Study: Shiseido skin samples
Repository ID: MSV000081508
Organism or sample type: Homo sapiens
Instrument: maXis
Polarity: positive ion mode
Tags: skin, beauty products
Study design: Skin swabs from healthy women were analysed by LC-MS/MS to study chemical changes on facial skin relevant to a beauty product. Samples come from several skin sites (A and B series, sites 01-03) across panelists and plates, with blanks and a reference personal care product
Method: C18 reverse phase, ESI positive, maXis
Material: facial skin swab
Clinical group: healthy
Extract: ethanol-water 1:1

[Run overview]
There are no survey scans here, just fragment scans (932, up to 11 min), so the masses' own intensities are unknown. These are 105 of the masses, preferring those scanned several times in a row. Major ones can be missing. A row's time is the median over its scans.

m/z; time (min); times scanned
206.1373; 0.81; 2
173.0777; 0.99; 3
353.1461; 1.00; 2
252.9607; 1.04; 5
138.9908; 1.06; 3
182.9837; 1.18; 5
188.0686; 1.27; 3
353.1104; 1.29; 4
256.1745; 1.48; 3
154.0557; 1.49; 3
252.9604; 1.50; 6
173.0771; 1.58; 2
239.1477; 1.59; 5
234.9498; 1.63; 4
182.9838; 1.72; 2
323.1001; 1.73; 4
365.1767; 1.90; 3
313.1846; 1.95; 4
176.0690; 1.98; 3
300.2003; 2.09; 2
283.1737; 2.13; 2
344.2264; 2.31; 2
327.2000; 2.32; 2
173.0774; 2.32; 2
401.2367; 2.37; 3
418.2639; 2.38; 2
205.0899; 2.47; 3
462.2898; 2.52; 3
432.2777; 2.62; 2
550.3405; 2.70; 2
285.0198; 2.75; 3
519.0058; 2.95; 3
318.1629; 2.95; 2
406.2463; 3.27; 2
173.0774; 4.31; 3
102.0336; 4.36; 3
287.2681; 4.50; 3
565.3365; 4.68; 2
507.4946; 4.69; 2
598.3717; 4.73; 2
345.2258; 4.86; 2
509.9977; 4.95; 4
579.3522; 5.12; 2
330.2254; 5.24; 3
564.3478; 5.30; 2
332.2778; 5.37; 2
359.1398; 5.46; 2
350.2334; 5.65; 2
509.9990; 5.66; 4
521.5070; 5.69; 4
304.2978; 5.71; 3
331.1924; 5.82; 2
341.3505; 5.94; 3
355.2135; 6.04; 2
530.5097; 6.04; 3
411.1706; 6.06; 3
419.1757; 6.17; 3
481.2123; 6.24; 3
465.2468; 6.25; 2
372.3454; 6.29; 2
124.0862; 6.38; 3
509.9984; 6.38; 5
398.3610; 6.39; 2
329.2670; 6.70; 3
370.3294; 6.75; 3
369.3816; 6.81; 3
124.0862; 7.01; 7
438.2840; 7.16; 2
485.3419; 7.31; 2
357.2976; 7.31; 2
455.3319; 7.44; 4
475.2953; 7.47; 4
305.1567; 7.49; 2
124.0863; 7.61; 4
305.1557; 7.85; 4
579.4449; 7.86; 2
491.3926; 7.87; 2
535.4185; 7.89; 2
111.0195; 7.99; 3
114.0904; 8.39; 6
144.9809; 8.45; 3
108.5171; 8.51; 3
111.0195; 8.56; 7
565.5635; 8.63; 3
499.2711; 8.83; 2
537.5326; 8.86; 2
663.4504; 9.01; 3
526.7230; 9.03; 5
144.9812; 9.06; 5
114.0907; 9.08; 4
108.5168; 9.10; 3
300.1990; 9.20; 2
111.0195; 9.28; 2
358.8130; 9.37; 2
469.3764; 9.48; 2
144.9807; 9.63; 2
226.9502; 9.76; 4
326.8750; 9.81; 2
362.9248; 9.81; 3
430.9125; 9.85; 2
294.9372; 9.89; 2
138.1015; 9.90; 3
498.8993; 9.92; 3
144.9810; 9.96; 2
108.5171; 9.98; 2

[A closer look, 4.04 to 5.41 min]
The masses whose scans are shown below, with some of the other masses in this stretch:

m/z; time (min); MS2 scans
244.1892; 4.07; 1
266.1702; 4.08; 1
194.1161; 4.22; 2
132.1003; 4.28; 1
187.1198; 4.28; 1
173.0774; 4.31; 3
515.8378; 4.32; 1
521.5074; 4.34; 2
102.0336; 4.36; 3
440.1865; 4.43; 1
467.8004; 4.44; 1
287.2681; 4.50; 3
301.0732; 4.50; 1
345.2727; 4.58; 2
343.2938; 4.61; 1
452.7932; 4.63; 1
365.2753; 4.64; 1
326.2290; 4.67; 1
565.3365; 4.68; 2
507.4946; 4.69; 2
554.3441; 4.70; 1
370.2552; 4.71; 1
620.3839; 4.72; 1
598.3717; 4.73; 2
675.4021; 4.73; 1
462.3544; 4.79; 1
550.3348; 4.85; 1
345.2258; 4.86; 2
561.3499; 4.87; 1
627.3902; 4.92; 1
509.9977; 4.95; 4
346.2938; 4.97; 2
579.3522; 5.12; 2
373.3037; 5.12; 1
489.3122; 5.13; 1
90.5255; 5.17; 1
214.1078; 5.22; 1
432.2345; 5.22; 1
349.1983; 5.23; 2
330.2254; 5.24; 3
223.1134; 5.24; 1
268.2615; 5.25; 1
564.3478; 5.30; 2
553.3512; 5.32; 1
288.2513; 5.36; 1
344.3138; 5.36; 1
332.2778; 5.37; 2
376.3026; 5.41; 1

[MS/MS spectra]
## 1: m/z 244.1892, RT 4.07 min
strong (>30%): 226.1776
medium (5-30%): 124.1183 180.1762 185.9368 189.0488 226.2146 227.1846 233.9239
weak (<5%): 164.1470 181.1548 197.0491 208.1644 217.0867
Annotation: Ion formula C13H26NO3+; adduct and structure open. A better scan would help confirm this.

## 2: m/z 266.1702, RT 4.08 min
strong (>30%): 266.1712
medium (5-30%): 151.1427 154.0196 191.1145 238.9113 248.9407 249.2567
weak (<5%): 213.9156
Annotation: Ion formula probably C13H25NNaO3+. Another ion of the same compound would help confirm this.

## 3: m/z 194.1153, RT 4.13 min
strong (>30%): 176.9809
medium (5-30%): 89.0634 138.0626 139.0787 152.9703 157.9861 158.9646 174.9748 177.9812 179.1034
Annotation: Ion formula probably C11H16NO2+. A better scan would help confirm this. Some main peaks are unassigned, so the spectrum may be mixed.

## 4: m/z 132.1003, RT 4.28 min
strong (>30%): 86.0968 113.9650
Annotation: Ion C6H14NO2+, likely [M+H]+ of C6H13NO2; structure open. A better scan would help confirm this.
Fragment ions: 86.0968: C5H12N+ (loss of CH2O2)
Possible structures for C6H13NO2 [M+H]+ (probability): 0.40 Leucine, CC(C)CC(N)C(=O)O | 0.09 Isoleucine, CCC(C)C(N)C(=O)O | 0.51 other

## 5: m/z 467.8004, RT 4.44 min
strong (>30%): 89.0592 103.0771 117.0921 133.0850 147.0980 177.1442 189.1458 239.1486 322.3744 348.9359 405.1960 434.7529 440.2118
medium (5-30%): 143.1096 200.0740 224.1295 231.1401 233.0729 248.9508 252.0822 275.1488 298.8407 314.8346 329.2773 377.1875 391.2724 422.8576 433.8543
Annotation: Low-mass fragments fit 103.0771 C5H11O2+, 89.0592 C4H9O2+. No confident formula. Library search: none.

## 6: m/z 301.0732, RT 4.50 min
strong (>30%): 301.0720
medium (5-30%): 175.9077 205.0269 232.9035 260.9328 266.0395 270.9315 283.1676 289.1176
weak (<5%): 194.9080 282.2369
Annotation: Ion formula probably C18H15NaOP+. Another ion of the same compound would help confirm this.

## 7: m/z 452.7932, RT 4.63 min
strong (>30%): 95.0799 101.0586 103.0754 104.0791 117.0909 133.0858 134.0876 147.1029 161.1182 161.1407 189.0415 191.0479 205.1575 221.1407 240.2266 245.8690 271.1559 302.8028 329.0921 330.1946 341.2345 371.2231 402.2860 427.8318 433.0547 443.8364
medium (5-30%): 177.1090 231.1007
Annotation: Low-mass fragments fit 161.1407 C6H17N4O+. No confident formula. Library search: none.

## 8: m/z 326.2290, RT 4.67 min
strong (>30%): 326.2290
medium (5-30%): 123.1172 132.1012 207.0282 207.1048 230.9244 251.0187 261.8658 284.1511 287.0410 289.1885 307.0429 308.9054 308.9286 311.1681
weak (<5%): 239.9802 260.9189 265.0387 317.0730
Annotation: Ion formula C16H33NNaO4+; adduct and structure open. Another ion of the same compound would help confirm this.

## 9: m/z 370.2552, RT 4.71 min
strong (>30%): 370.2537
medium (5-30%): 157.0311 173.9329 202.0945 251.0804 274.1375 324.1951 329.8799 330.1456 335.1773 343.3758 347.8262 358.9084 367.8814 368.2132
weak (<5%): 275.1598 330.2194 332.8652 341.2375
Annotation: Ion formula C18H37NNaO5+; adduct and structure open. Another ion of the same compound would help confirm this.

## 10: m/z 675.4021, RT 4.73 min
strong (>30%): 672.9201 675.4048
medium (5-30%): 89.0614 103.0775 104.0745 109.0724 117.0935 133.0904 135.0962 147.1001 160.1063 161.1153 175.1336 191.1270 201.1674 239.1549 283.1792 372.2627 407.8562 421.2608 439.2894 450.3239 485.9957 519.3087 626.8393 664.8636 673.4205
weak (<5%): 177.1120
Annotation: Low-mass fragments fit 160.1063 C6H14N3O2+, 89.0614 C4H9O2+. No confident formula. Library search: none.

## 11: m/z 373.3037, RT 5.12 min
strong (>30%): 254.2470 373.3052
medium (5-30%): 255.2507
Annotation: [M+H]+ of C20H40N2O4; a weak lead is CCCCCCCCCCCCCC(=O)NCCN(CCO)CC(=O)O or something close to it. A better scan would help confirm this.
Fragment ions: 373.3052: precursor | 254.2470: C16H32NO+ (loss of C4H9NO3)

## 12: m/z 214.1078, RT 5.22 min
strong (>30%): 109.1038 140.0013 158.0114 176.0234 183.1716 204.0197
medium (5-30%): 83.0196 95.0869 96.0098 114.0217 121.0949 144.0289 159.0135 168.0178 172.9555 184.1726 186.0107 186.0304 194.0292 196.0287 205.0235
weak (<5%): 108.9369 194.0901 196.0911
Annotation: Low-mass fragments fit 96.0098 C4H2NO2+, 95.0869 C7H11+. No confident formula. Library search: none.

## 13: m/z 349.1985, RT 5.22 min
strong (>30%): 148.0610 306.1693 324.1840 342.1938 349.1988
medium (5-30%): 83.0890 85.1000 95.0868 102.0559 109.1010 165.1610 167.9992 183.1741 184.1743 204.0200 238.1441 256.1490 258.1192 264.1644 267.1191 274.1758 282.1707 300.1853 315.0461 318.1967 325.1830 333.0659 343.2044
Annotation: Low-mass fragments fit 102.0559 C4H8NO2+, 95.0868 C7H11+, 85.1000 C6H13+. No confident formula. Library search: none.

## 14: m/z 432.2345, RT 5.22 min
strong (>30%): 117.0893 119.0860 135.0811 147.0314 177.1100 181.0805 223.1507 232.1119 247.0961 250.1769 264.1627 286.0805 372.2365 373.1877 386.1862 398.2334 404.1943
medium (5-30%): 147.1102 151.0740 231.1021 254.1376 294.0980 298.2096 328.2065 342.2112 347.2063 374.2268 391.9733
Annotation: Ion formula probably C24H34NO6+. A better scan would help confirm this.
Fragment ions: 294.0980: C14H16NO6+ (loss of C10H18) | 264.1627: C15H22NO3+ (loss of C9H12O3) | 254.1376: C13H20NO4+ (loss of C11H14O2) | 247.0961: C14H15O4+ (loss of C10H19NO2) | 232.1119: C17H14N+ | 231.1021: C14H15O3+ | 223.1507: C17H19+ | 151.0740: C9H11O2+ | 135.0811: C9H11O+ | 119.0860: C9H11+ | 117.0893: C6H13O2+

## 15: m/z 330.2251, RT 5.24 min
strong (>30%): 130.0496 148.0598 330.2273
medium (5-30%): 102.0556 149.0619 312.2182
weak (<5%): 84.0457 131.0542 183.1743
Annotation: Ion C17H32NO5+, likely [M+H]+ of C17H31NO5; structure open.
Fragment ions: 330.2273: precursor | 312.2182: C17H30NO4+ (loss of H2O) | 183.1743: C12H23O+ (loss of C5H9NO4) | 148.0598: C5H10NO4+ (loss of C12H22O) | 130.0496: C5H8NO3+ | 102.0556: C4H8NO2+
Possible structures for C17H31NO5 [M+H]+ (probability): 0.27 glutamate dodecanoic acid, CCCCCCCCCCCC(=O)NC(CCC(=O)O)C(=O)O | 0.03 2-[dodecanoyl(methyl)amino]butanedioic acid, CCCCCCCCCCCC(=O)N(C)C(CC(=O)O)C(=O)O | 0.70 other

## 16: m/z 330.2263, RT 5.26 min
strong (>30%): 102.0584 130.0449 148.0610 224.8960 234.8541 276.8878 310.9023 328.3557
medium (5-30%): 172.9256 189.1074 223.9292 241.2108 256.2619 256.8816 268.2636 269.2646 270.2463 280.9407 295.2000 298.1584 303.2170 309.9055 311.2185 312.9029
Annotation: Ion formula C17H32NO5+; adduct and structure open. A better scan would help confirm this. Some main peaks are unassigned, so the spectrum may be mixed.

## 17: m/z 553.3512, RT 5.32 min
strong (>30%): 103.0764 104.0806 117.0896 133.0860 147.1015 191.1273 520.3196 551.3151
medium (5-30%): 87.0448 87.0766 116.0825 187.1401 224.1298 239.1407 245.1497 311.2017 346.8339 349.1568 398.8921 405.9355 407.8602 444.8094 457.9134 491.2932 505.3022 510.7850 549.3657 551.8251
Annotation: Low-mass fragments fit 104.0806 C3H10N3O+, 87.0448 C4H7O2+. No confident formula. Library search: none.

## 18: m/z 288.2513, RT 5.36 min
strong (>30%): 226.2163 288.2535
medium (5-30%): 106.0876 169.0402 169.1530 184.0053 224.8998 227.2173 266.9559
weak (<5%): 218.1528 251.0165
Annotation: [M+H]+ of C16H33NO3; a weak lead is Lauryl diethanolamide, CCCCCCCCCCCC(=O)N(CCO)CCO or something close to it. A better scan would help confirm this.
Fragment ions: 288.2535: precursor | 226.2163: C14H28NO+ (loss of C2H6O2) | 106.0876: C4H12NO2+ (loss of C12H22O)

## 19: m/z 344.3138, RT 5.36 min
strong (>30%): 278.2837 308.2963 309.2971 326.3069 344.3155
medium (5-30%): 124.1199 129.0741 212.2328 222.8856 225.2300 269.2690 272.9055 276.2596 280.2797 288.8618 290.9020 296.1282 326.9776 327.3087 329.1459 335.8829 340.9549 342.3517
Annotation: Ion formula probably C20H42NO3+.

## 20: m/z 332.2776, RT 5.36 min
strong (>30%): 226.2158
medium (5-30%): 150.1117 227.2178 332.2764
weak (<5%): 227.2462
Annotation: Ion formula probably C18H38NO4+. A better scan would help confirm this.
Fragment ions: 332.2764: precursor | 226.2158: C14H28NO+ (loss of C4H10O3) | 150.1117: C6H16NO3+ (loss of C12H22O)
Possible structures for C18H37NO4 [M+H]+ (probability): 0.13 CCCCCCCCCCCC(=O)N(CCO)CCOCCO (in silico) | 0.87 other

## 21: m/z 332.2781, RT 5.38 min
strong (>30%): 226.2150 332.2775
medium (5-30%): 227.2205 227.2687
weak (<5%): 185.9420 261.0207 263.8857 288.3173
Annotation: Ion C18H38NO4+, likely [M+H]+ of C18H37NO4; structure open. A better scan would help confirm this.
Fragment ions: 332.2775: precursor | 226.2150: C14H28NO+ (loss of C4H10O3)
Possible structures for C18H37NO4 [M+H]+ (probability): 0.15 CCCCCCCCCCCC(=O)N(CCO)CCOCCO (in silico) | 0.85 other

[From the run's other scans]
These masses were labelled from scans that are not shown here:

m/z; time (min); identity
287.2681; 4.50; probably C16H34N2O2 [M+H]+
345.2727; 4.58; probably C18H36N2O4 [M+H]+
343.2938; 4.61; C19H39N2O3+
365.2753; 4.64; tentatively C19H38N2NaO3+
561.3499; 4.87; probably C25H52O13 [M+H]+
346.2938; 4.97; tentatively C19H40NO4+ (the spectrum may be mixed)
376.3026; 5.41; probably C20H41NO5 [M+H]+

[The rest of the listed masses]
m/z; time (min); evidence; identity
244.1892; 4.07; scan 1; probably C13H26NO3+
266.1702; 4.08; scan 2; tentatively C13H25NNaO3+
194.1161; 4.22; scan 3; tentatively C11H16NO2+ (the spectrum may be mixed)
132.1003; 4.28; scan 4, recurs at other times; probably C6H13NO2 [M+H]+ (perhaps background, or a peak's tail)
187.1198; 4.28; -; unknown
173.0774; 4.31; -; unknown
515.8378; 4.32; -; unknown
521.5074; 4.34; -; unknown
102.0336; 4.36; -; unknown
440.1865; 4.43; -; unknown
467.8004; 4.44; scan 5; unknown
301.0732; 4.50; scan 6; tentatively C18H15NaOP+
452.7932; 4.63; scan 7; unknown
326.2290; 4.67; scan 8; probably C16H33NNaO4+
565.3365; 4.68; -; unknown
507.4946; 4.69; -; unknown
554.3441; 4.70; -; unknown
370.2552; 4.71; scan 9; probably C18H37NNaO5+
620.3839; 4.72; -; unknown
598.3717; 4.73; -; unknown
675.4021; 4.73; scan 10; unknown
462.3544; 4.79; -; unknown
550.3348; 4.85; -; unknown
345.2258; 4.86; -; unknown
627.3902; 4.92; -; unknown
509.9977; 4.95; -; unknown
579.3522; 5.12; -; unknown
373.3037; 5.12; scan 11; tentatively CCCCCCCCCCCCCC(=O)NCCN(CCO)CC(=O)O or an isomer, C20H40N2O4 [M+H]+, usually a lab contaminant
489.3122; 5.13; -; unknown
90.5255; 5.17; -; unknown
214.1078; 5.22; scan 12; unknown
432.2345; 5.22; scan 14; tentatively C24H34NO6+
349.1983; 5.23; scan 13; unknown
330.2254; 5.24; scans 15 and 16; probably C17H31NO5 [M+H]+
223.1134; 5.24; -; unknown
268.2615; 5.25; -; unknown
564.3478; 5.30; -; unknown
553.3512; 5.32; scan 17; unknown
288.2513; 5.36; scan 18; tentatively Lauryl diethanolamide or an isomer, C16H33NO3 [M+H]+, usually a lab contaminant
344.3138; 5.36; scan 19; tentatively C20H42NO3+
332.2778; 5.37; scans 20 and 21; probably C18H37NO4 [M+H]+